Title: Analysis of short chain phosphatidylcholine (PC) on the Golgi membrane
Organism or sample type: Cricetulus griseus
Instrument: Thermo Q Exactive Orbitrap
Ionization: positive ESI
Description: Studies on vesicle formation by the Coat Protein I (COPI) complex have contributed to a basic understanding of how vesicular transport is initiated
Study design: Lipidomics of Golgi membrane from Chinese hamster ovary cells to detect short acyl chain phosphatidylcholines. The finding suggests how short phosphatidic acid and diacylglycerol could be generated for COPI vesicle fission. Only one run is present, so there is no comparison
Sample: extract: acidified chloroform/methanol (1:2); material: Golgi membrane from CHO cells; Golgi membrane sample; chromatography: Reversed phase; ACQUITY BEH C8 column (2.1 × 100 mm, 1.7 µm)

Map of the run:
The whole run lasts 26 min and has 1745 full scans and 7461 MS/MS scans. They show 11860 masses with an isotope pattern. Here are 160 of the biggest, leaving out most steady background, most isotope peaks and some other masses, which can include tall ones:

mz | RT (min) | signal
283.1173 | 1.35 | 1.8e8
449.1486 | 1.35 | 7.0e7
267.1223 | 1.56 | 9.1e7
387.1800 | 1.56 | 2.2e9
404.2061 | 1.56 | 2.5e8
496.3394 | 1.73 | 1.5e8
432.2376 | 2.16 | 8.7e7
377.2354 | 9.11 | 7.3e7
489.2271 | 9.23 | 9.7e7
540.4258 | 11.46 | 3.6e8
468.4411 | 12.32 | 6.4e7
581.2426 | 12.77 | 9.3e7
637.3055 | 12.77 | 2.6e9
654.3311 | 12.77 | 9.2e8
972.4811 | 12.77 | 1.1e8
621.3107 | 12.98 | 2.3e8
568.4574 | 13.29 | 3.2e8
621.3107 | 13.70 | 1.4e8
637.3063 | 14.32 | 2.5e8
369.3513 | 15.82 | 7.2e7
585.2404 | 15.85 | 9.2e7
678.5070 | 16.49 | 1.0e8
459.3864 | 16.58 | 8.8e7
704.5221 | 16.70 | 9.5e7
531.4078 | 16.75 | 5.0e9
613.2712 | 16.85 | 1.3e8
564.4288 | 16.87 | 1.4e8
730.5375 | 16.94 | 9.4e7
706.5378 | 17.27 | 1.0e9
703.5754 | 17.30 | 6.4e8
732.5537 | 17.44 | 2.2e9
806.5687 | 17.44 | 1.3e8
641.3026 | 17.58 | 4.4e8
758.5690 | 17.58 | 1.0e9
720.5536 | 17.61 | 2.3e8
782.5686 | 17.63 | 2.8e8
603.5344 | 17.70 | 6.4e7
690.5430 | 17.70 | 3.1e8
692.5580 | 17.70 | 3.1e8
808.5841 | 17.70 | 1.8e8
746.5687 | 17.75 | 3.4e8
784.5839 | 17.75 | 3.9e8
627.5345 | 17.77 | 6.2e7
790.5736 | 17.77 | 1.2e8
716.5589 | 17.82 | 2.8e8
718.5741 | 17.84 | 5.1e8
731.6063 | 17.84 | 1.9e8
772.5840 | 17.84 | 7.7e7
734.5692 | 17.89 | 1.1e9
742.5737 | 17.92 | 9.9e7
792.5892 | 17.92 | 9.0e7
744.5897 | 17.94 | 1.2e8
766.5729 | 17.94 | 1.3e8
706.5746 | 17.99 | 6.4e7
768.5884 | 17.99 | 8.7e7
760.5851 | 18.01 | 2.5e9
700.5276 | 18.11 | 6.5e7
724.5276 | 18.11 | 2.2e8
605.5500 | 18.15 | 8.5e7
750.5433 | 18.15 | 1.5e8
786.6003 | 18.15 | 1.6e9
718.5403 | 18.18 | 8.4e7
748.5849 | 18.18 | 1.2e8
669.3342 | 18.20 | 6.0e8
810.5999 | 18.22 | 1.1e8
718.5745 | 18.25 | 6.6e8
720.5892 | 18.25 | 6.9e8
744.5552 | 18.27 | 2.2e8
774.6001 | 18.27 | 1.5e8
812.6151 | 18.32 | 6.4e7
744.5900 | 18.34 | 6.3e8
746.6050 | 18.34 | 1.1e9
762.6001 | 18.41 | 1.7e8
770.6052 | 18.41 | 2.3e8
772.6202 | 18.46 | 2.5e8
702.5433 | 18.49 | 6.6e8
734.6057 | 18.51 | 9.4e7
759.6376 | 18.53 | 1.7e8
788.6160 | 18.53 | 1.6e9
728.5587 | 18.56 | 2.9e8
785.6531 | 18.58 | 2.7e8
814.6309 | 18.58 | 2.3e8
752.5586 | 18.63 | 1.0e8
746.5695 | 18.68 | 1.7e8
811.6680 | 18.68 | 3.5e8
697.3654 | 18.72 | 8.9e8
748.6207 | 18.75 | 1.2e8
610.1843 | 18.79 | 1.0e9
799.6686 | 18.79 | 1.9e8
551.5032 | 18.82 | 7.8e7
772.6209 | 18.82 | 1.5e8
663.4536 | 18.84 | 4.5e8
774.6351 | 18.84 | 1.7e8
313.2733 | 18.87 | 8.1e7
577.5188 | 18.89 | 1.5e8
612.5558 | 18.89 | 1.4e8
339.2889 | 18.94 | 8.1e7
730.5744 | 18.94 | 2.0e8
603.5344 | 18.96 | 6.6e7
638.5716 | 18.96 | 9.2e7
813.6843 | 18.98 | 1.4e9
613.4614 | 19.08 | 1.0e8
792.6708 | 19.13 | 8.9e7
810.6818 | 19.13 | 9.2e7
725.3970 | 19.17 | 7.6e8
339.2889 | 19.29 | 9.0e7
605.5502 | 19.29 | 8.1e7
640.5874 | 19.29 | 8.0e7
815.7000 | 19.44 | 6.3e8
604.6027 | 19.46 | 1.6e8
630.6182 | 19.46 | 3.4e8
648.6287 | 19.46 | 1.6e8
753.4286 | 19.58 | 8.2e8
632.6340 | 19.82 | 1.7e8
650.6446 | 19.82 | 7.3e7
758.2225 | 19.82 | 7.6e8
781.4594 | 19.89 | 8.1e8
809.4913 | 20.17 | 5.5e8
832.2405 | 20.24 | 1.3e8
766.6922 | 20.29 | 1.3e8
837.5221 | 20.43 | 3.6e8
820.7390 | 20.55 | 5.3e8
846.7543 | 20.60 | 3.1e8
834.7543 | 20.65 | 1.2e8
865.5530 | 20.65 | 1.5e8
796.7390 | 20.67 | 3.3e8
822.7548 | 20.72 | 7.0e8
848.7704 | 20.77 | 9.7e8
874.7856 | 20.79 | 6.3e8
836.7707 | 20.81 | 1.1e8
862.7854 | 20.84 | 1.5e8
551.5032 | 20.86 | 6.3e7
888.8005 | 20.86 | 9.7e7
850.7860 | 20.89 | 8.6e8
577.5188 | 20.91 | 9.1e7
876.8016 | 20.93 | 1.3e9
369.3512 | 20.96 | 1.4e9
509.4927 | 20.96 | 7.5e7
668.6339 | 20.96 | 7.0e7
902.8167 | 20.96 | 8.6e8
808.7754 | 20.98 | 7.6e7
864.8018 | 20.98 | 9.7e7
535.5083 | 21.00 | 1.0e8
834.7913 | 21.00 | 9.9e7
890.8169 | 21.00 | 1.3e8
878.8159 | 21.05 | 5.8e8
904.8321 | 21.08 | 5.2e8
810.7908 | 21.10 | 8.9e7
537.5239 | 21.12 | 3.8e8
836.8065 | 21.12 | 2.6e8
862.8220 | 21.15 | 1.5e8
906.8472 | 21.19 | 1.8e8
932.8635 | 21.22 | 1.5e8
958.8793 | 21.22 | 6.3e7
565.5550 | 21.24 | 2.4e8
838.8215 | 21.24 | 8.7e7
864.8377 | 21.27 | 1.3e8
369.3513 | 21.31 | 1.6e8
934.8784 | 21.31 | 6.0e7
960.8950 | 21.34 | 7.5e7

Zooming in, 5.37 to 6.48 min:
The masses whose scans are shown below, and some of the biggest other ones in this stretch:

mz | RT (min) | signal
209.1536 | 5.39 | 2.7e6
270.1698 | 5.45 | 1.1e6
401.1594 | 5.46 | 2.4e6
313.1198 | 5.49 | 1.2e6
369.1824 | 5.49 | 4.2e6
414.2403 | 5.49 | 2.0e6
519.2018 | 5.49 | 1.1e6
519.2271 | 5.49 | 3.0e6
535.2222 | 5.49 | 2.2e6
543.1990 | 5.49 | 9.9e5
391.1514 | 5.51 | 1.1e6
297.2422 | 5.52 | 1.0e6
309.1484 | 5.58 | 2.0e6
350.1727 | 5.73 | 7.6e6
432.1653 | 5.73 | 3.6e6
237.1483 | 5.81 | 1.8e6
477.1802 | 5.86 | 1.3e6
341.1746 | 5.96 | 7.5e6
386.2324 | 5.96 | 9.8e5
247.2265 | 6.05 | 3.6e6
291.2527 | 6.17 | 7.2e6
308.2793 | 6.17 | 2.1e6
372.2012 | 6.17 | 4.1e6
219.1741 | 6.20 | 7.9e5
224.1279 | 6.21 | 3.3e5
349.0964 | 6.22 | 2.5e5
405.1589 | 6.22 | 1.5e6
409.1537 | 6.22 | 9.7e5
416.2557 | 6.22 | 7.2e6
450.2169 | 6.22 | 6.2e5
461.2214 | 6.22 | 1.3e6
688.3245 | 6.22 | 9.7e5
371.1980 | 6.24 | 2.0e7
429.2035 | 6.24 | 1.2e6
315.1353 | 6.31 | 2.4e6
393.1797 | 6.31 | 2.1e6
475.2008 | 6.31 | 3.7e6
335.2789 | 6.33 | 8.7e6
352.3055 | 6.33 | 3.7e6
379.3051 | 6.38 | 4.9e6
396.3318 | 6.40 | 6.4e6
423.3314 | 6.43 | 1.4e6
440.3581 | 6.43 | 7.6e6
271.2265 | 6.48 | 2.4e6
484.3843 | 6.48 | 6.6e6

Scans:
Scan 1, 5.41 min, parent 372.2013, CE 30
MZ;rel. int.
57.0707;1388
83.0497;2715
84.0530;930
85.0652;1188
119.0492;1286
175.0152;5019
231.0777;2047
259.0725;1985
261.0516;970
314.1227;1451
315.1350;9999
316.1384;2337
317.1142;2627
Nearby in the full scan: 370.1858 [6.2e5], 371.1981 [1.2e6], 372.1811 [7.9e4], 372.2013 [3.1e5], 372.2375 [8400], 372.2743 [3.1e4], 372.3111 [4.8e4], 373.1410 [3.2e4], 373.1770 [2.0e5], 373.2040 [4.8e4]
Low-mass fragments fit 85.0652 C5H9O+, 83.0497 C5H7O+. No formula scored well. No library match.

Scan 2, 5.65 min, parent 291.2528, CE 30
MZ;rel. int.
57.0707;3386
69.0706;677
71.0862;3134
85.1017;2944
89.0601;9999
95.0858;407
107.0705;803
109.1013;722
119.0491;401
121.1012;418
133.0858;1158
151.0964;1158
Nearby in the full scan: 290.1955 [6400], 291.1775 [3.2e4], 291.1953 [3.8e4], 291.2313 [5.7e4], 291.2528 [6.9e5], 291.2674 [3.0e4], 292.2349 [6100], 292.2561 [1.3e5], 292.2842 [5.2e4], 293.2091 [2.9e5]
[M+H]+ of C16H34O4; a weak lead is 2-[2-(2-decoxyethoxy)ethoxy]ethanol, CCCCCCCCCCOCCOCCOCCO or something close to it. Confidence 0.52.
Annotated peaks:
- 57.0707 C4H9+
- 69.0706 C5H9+
- 71.0862 C5H11+
- 85.1017 C6H13+
- 95.0858 C7H11+
- 107.0705 C4H11O3+
- 109.1013 C8H13+
- 121.1012 C9H13+
- 151.0964 C6H15O4+
Possible structures for C16H34O4 [M+H]+ (probability):
- 2-[2-(2-decoxyethoxy)ethoxy]ethanol, CCCCCCCCCCOCCOCCOCCO (0.49)
- 2-[2-(2-decan-2-yloxyethoxy)ethoxy]ethanol, CCCCCCCCC(C)OCCOCCOCCO (0.04)
- other (0.47)

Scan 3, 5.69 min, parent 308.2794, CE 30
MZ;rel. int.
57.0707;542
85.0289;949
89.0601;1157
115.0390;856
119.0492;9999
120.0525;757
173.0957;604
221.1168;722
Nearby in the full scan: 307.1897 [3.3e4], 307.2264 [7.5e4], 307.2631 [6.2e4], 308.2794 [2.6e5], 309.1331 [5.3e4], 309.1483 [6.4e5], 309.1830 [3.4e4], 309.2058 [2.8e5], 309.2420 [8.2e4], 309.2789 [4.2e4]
Elutes with scan 2, and together they fit one molecule, C16H34O4, as [M+H]+ there and [M+NH4]+ here. So this ion is probably C16H38NO4+.

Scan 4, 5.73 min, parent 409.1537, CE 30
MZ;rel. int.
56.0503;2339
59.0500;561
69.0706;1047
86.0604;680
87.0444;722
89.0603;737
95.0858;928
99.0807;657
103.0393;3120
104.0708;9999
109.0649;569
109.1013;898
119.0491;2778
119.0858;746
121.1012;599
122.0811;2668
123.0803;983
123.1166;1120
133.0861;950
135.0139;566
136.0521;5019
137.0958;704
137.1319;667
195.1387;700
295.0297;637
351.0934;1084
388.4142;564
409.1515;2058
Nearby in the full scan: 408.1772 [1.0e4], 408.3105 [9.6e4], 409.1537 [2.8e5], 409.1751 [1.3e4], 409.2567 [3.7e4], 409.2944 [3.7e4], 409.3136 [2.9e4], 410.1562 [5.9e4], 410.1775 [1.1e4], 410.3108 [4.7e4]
Low-mass fragments fit 133.0861 C6H13O3+, 122.0811 C4H12NO3+, 121.1012 C9H13+, 119.0858 C9H11+, 109.1013 C8H13+, 109.0649 C7H9O+, 104.0708 C4H10NO2+, 103.0393 C4H7O3+, 99.0807 C6H11O+, 95.0858 C7H11+, 89.0603 C4H9O2+, 87.0444 C4H7O2+, 86.0604 C4H8NO+, 69.0706 C5H9+. Formula candidates: C18H25N4O5S+, score 0.35. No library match.

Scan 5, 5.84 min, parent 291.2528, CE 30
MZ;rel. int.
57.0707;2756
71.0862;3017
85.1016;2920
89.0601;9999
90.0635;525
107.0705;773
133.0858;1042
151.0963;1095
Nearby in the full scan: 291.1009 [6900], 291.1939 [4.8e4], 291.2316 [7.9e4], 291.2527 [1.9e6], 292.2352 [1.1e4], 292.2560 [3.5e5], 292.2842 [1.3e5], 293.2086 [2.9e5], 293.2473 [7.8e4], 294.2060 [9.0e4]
C16H35O4+; most likely C16H34O4 as [M+H]+. No structure assigned. Confidence 0.99.
Annotated peaks:
- 57.0707 C4H9+
- 71.0862 C5H11+
- 85.1016 C6H13+
- 107.0705 C4H11O3+
- 151.0963 C6H15O4+
Possible structures for C16H34O4 [M+H]+ (probability):
- 2-[2-(2-decoxyethoxy)ethoxy]ethanol, CCCCCCCCCCOCCOCCOCCO (0.50)
- 2-[2-(2-decan-2-yloxyethoxy)ethoxy]ethanol, CCCCCCCCC(C)OCCOCCOCCO (0.04)
- other (0.46)

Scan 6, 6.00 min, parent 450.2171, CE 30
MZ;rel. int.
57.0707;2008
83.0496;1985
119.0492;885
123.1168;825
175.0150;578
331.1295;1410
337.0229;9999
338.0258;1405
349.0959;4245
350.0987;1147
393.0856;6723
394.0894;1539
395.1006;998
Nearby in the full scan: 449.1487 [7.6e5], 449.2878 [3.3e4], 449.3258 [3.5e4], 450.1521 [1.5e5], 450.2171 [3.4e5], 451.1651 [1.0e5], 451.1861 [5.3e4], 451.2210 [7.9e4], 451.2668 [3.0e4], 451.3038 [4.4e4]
Low-mass fragments fit 83.0496 C5H7O+. No formula scored well. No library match.

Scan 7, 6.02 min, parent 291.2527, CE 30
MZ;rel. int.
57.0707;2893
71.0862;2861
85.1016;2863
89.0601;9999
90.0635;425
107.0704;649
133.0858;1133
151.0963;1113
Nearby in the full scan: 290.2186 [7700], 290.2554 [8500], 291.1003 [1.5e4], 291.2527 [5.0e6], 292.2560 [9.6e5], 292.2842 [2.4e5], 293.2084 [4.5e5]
C16H35O4+; most likely C16H34O4 as [M+H]+. No structure assigned. Confidence 0.99.
Annotated peaks:
- 57.0707 C4H9+
- 71.0862 C5H11+
- 85.1016 C6H13+
- 107.0704 C4H11O3+
- 151.0963 C6H15O4+
Possible structures for C16H34O4 [M+H]+ (probability):
- 2-[2-(2-decoxyethoxy)ethoxy]ethanol, CCCCCCCCCCOCCOCCOCCO (0.50)
- 2-[2-(2-decan-2-yloxyethoxy)ethoxy]ethanol, CCCCCCCCC(C)OCCOCCOCCO (0.04)
- other (0.46)

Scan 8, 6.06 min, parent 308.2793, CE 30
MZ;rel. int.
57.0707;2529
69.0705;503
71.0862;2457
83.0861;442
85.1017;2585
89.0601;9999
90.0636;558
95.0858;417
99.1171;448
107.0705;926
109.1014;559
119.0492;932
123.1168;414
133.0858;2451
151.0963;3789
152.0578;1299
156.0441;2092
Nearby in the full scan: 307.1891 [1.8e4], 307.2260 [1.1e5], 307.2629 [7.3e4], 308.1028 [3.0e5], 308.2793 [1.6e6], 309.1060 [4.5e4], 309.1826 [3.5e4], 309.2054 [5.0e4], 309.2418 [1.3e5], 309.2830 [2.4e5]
This mass peaks at the same time as that of scan 2, and together they fit one molecule, C16H34O4, as [M+H]+ there and [M+NH4]+ here. That would make the ion C16H38NO4+.
Annotated peaks:
- 57.0707 C4H9+
- 69.0705 C5H9+
- 71.0862 C5H11+
- 83.0861 C6H11+
- 85.1017 C6H13+
- 95.0858 C7H11+
- 99.1171 C7H15+
- 107.0705 C4H11O3+
- 109.1014 C8H13+
- 151.0963 C6H15O4+
Possible structures for C16H34O4 [M+NH4]+ (probability):
- 2-[2-(2-decoxyethoxy)ethoxy]ethanol, CCCCCCCCCCOCCOCCOCCO (0.32)
- 2-[2-[2-(7-methylnonoxy)ethoxy]ethoxy]ethanol, CCC(C)CCCCCCOCCOCCOCCO (0.06)
- 2-[2-[2-(8-methylnonoxy)ethoxy]ethoxy]ethanol, CC(C)CCCCCCCOCCOCCOCCO (0.05)
- 2-[2-[2-(3-methylnonoxy)ethoxy]ethoxy]ethanol, CCCCCCC(C)CCOCCOCCOCCO (0.04)
- 2-[2-[2-(2-methylnonoxy)ethoxy]ethoxy]ethanol, CCCCCCCC(C)COCCOCCOCCO (0.03)
- other (0.50)

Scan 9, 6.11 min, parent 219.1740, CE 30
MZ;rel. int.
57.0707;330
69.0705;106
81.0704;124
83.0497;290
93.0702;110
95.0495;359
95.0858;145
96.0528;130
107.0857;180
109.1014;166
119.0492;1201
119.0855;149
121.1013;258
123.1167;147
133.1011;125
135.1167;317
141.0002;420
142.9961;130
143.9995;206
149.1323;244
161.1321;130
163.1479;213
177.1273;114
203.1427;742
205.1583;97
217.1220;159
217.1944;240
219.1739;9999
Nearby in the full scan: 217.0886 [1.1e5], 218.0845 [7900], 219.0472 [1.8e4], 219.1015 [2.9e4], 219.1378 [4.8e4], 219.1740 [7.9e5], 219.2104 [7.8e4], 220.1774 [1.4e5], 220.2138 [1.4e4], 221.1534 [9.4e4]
Ion formula C15H23O+; adduct and structure open. Confidence 1.00.
Annotated peaks:
- 57.0707 C4H9+
- 69.0705 C5H9+
- 81.0704 C6H9+
- 83.0497 C5H7O+
- 93.0702 C7H9+
- 95.0495 C6H7O+
- 95.0858 C7H11+
- 107.0857 C8H11+
- 109.1014 C8H13+
- 119.0492 C8H7O+
- 119.0855 C9H11+
- 121.1013 C9H13+
- 133.1011 C10H13+
- 135.1167 C10H15+
- 149.1323 C11H17+
- 161.1321 C12H17+
- 163.1479 C12H19+
- 177.1273 C12H17O+
- 203.1427 C14H19O+
- 205.1583 C14H21O+
- 219.1739 C15H23O+ precursor

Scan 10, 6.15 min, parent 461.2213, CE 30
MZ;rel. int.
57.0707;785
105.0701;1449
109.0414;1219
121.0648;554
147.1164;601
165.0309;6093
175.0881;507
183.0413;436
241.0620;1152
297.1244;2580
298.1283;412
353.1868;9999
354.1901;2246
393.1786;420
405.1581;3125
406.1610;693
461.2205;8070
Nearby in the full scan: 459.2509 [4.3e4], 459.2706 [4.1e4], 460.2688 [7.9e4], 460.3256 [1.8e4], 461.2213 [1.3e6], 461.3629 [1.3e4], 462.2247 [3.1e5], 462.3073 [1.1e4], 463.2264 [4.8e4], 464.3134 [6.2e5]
Low-mass fragments fit 121.0648 C8H9O+, 105.0701 C8H9+. No formula scored well. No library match.

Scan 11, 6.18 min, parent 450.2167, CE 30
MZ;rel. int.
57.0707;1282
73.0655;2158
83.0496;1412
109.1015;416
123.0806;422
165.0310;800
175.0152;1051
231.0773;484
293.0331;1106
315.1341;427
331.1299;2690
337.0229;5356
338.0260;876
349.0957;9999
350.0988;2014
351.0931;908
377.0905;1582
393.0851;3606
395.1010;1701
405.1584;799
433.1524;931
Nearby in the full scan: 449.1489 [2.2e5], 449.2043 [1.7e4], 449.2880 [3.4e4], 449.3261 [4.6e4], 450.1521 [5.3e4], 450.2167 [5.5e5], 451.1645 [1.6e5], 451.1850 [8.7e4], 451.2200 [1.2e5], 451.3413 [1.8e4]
Low-mass fragments fit 83.0496 C5H7O+, 73.0655 C4H9O+. No formula scored well. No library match.

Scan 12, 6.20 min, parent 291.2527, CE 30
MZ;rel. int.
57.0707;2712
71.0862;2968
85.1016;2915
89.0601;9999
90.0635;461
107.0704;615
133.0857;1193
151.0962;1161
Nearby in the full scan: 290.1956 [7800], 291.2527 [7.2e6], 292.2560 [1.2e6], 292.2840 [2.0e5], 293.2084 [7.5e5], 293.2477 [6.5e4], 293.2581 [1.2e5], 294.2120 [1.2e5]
C16H35O4+; most likely C16H34O4 as [M+H]+. No structure assigned. Confidence 0.99.
Annotated peaks:
- 57.0707 C4H9+
- 71.0862 C5H11+
- 85.1016 C6H13+
- 107.0704 C4H11O3+
- 151.0962 C6H15O4+
Possible structures for C16H34O4 [M+H]+ (probability):
- 2-[2-(2-decoxyethoxy)ethoxy]ethanol, CCCCCCCCCCOCCOCCOCCO (0.50)
- 2-[2-(2-decan-2-yloxyethoxy)ethoxy]ethanol, CCCCCCCCC(C)OCCOCCOCCO (0.04)
- other (0.46)

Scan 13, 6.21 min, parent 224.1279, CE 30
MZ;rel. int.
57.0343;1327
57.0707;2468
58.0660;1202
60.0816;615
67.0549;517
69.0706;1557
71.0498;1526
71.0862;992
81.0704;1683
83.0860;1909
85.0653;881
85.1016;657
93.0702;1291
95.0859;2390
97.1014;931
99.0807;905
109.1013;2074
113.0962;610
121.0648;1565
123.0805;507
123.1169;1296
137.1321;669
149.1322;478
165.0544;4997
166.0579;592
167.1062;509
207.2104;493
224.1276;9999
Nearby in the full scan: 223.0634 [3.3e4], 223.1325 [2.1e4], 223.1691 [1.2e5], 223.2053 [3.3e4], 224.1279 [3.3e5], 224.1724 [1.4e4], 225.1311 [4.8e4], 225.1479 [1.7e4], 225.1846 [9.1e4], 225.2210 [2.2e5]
Ion formula probably C12H18NO3+. Confidence 0.79.
Annotated peaks:
- 57.0343 C3H5O+
- 57.0707 C4H9+
- 58.0660 C3H8N+
- 60.0816 C3H10N+
- 67.0549 C5H7+
- 69.0706 C5H9+
- 71.0498 C4H7O+
- 71.0862 C5H11+
- 81.0704 C6H9+
- 83.0860 C6H11+
- 85.0653 C5H9O+
- 85.1016 C6H13+
- 93.0702 C7H9+
- 95.0859 C7H11+
- 97.1014 C7H13+
- 99.0807 C6H11O+
- 109.1013 C8H13+
- 113.0962 C7H13O+
- 121.0648 C8H9O+
- 123.0805 C8H11O+
- 137.1321 C10H17+
- 149.1322 C11H17+
- 165.0544 C9H9O3+
- 167.1062 C10H15O2+
- 224.1276 C12H18NO3+ precursor

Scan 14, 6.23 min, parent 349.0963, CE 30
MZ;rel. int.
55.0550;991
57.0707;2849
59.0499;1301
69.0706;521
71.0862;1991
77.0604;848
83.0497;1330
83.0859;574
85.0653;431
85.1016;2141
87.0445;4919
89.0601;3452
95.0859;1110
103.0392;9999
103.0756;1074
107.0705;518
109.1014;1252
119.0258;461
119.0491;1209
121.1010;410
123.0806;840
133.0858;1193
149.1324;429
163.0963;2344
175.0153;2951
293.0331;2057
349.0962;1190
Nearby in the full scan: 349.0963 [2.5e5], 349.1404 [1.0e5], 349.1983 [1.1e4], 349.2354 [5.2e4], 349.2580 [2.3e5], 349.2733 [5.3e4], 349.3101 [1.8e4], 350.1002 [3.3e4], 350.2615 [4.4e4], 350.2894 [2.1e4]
Low-mass fragments fit 133.0858 C6H13O3+, 123.0806 C8H11O+, 109.1014 C8H13+, 107.0705 C4H11O3+, 103.0756 C5H11O2+, 103.0392 C4H7O3+, 95.0859 C7H11+, 89.0601 C4H9O2+, 87.0445 C4H7O2+, 85.1016 C6H13+, 83.0859 C6H11+, 83.0497 C5H7O+, 77.0604 C3H9O2+, 71.0862 C5H11+, 69.0706 C5H9+. Often a marker: 89.0601 (polyethylene glycol unit); isomers are possible. Formula candidates: C14H23O6P2+, score 0.29. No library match. The spectrum may be mixed.

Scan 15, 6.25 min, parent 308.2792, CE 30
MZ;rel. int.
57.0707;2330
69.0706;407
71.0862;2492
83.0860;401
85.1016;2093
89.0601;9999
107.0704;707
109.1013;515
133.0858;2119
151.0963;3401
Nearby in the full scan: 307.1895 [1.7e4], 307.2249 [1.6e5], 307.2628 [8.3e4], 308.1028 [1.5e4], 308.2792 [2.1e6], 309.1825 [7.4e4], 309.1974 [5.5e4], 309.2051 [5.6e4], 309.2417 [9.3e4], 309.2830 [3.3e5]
This mass peaks at the same time as that of scan 2, and together they fit one molecule, C16H34O4, as [M+H]+ there and [M+NH4]+ here. The ion is then C16H38NO4+.
Annotated peaks:
- 57.0707 C4H9+
- 69.0706 C5H9+
- 71.0862 C5H11+
- 83.0860 C6H11+
- 85.1016 C6H13+
- 107.0704 C4H11O3+
- 109.1013 C8H13+
- 151.0963 C6H15O4+
Possible structures for C16H34O4 [M+NH4]+ (probability):
- 2-[2-(2-decoxyethoxy)ethoxy]ethanol, CCCCCCCCCCOCCOCCOCCO (0.49)
- 2-[2-[2-(8-methylnonoxy)ethoxy]ethoxy]ethanol, CC(C)CCCCCCCOCCOCCOCCO (0.14)
- 2-[2-[2-(3-methylnonoxy)ethoxy]ethoxy]ethanol, CCCCCCC(C)CCOCCOCCOCCO (0.06)
- 2-[2-[2-(7-methylnonoxy)ethoxy]ethoxy]ethanol, CCC(C)CCCCCCOCCOCCOCCO (0.04)
- other (0.27)

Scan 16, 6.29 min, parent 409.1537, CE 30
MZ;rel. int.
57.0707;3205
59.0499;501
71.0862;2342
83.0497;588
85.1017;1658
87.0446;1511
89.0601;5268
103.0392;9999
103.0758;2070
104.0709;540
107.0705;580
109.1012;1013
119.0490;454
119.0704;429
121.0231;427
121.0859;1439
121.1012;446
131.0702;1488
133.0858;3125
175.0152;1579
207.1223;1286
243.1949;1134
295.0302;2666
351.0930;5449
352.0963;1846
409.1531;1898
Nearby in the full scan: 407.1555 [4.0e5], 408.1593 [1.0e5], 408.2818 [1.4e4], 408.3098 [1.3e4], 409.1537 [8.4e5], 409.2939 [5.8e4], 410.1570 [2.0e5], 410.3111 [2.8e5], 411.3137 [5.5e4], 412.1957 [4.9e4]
Low-mass fragments fit 133.0858 C6H13O3+, 131.0702 C6H11O3+, 121.0859 C5H13O3+, 109.1012 C8H13+, 107.0705 C4H11O3+, 104.0709 C4H10NO2+, 103.0758 C5H11O2+, 103.0392 C4H7O3+, 89.0601 C4H9O2+, 87.0446 C4H7O2+, 85.1017 C6H13+, 83.0497 C5H7O+, 71.0862 C5H11+. Often a marker: 133.0858 (polyethylene glycol unit), 89.0601 (polyethylene glycol unit); isomers are possible. No formula scored well. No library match.

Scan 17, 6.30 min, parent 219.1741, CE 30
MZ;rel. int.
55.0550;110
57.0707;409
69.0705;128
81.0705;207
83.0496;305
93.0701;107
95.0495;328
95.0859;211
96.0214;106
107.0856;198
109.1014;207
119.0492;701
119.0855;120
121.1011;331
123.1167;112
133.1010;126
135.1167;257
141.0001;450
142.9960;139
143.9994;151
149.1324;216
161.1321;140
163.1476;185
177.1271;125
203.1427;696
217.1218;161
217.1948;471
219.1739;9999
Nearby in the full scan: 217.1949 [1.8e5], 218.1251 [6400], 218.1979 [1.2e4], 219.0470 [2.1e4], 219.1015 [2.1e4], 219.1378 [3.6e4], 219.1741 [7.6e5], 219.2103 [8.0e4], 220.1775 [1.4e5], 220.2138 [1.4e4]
Ion formula C15H23O+; adduct and structure open. Confidence 1.00.
Annotated peaks:
- 55.0550 C4H7+
- 57.0707 C4H9+
- 69.0705 C5H9+
- 81.0705 C6H9+
- 83.0496 C5H7O+
- 93.0701 C7H9+
- 95.0495 C6H7O+
- 95.0859 C7H11+
- 107.0856 C8H11+
- 109.1014 C8H13+
- 119.0492 C8H7O+
- 119.0855 C9H11+
- 121.1011 C9H13+
- 133.1010 C10H13+
- 135.1167 C10H15+
- 149.1324 C11H17+
- 161.1321 C12H17+
- 163.1476 C12H19+
- 177.1271 C12H17O+
- 203.1427 C14H19O+
- 219.1739 C15H23O+ precursor

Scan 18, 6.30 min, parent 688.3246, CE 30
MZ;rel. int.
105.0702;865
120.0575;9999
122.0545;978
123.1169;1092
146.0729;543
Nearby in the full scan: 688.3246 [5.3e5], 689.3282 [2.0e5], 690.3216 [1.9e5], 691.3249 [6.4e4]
Low-mass fragments fit 105.0702 C8H9+. No formula scored well. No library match.

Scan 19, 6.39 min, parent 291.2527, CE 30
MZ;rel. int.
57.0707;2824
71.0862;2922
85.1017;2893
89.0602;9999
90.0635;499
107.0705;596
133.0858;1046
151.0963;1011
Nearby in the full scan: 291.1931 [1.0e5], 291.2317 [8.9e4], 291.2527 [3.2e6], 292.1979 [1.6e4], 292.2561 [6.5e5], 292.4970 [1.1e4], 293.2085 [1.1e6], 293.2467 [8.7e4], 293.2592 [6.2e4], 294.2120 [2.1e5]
C16H35O4+; most likely C16H34O4 as [M+H]+. No structure assigned. Confidence 0.99.
Annotated peaks:
- 57.0707 C4H9+
- 71.0862 C5H11+
- 85.1017 C6H13+
- 107.0705 C4H11O3+
- 151.0963 C6H15O4+
Possible structures for C16H34O4 [M+H]+ (probability):
- 2-[2-(2-decoxyethoxy)ethoxy]ethanol, CCCCCCCCCCOCCOCCOCCO (0.50)
- 2-[2-(2-decan-2-yloxyethoxy)ethoxy]ethanol, CCCCCCCCC(C)OCCOCCOCCO (0.04)
- other (0.46)

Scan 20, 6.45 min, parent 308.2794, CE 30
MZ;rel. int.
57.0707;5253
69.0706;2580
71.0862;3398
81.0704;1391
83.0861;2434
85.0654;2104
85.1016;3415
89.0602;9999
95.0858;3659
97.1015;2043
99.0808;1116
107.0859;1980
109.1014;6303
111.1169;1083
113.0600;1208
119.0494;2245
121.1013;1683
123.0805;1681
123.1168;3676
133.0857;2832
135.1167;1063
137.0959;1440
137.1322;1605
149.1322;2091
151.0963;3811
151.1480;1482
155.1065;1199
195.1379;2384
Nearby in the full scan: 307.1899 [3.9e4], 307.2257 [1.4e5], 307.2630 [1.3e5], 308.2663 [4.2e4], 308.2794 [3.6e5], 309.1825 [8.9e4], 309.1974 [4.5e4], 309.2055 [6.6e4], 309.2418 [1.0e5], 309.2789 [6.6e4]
This mass peaks at the same time as that of scan 2, and the two masses fit one molecule, C16H34O4, as [M+H]+ there and [M+NH4]+ here. So this ion is probably C16H38NO4+.
Annotated peaks:
- 57.0707 C4H9+
- 69.0706 C5H9+
- 71.0862 C5H11+
- 81.0704 C6H9+
- 83.0861 C6H11+
- 85.0654 C5H9O+
- 85.1016 C6H13+
- 95.0858 C7H11+
- 97.1015 C7H13+
- 99.0808 C6H11O+
- 107.0859 C8H11+
- 109.1014 C8H13+
- 111.1169 C8H15+
- 113.0600 C6H9O2+
- 121.1013 C9H13+
- 123.0805 C8H11O+
- 135.1167 C10H15+
- 137.0959 C9H13O+
- 137.1322 C10H17+
- 149.1322 C11H17+
- 151.0963 C6H15O4+
- 151.1480 C11H19+
- 155.1065 C9H15O2+
Possible structures for C16H34O4 [M+NH4]+ (probability):
- 2-[2-(2-decoxyethoxy)ethoxy]ethanol, CCCCCCCCCCOCCOCCOCCO (0.37)
- 2-[2-[2-(7-methylnonoxy)ethoxy]ethoxy]ethanol, CCC(C)CCCCCCOCCOCCOCCO (0.04)
- other (0.59)

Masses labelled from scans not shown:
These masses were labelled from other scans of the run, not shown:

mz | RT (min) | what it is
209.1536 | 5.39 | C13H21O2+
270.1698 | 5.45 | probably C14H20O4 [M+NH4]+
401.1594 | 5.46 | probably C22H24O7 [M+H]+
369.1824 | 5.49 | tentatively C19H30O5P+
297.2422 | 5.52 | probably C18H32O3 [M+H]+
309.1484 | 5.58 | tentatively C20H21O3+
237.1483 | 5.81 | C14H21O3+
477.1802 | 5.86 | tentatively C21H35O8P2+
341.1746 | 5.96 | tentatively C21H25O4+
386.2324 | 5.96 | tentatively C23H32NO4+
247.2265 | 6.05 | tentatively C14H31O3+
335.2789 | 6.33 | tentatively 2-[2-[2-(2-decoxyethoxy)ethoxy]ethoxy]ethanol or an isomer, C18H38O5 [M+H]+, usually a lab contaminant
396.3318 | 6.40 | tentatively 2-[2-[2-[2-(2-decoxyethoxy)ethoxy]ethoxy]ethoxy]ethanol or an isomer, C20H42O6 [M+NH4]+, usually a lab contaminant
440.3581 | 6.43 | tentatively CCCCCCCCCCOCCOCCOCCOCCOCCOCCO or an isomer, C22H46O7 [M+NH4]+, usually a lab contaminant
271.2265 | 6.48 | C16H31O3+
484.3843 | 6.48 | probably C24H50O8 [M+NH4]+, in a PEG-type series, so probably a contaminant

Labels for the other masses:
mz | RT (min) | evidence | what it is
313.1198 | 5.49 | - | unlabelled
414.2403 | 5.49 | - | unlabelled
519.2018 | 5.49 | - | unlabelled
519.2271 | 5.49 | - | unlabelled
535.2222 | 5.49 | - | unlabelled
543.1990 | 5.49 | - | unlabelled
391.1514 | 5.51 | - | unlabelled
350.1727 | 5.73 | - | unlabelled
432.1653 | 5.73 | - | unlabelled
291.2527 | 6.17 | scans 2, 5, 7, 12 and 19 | tentatively 2-[2-(2-decoxyethoxy)ethoxy]ethanol or an isomer, C16H34O4 [M+H]+, usually a lab contaminant
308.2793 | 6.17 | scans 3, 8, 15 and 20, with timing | probably [M+NH4]+ of the molecule that gives 291.2527 (tentatively 2-[2-(2-decoxyethoxy)ethoxy]ethanol or an isomer), usually a lab contaminant
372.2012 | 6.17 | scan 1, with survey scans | probably an isotope peak of 371.1980
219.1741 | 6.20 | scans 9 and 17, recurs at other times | C15H23O+ (perhaps background, or a peak's tail)
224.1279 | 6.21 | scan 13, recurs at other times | tentatively C12H18NO3+ (perhaps background, or a peak's tail)
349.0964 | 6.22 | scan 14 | unlabelled
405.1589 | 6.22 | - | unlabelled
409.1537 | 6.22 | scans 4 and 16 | unlabelled
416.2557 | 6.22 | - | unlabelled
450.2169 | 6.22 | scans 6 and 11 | unlabelled
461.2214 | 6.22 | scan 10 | unlabelled
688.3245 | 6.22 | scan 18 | unlabelled
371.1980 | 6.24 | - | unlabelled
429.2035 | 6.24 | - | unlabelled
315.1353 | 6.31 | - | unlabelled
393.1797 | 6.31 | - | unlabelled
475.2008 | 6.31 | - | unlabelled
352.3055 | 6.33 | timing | probably [M+NH4]+ of the molecule that gives 335.2789 (C18H38O5), usually a lab contaminant
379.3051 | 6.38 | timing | probably [M+H]+ of the molecule that gives 396.3318 (C20H42O6), usually a lab contaminant
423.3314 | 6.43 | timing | probably [M+H]+ of the molecule that gives 440.3581 (tentatively CCCCCCCCCCOCCOCCOCCOCCOCCOCCO or an isomer), usually a lab contaminant

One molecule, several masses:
- At 6.17 min, 2 masses probably come from one molecule, tentatively 2-[2-(2-decoxyethoxy)ethoxy]ethanol or an isomer (C16H34O4), usually a lab contaminant: 291.2527 [M+H]+ and 308.2793 [M+NH4]+.
- At 6.33 min, 2 masses probably come from one molecule, tentatively 2-[2-[2-(2-decoxyethoxy)ethoxy]ethoxy]ethanol or an isomer (C18H38O5), usually a lab contaminant: 335.2789 [M+H]+ and 352.3055 [M+NH4]+.
- At 6.40 min, 2 masses probably come from one molecule, tentatively 2-[2-[2-[2-(2-decoxyethoxy)ethoxy]ethoxy]ethoxy]ethanol or an isomer (C20H42O6), usually a lab contaminant: 396.3318 [M+NH4]+ and 379.3051 [M+H]+.
- At 6.43 min, 2 masses probably come from one molecule, tentatively CCCCCCCCCCOCCOCCOCCOCCOCCOCCO or an isomer (C22H46O7), usually a lab contaminant: 440.3581 [M+NH4]+ and 423.3314 [M+H]+.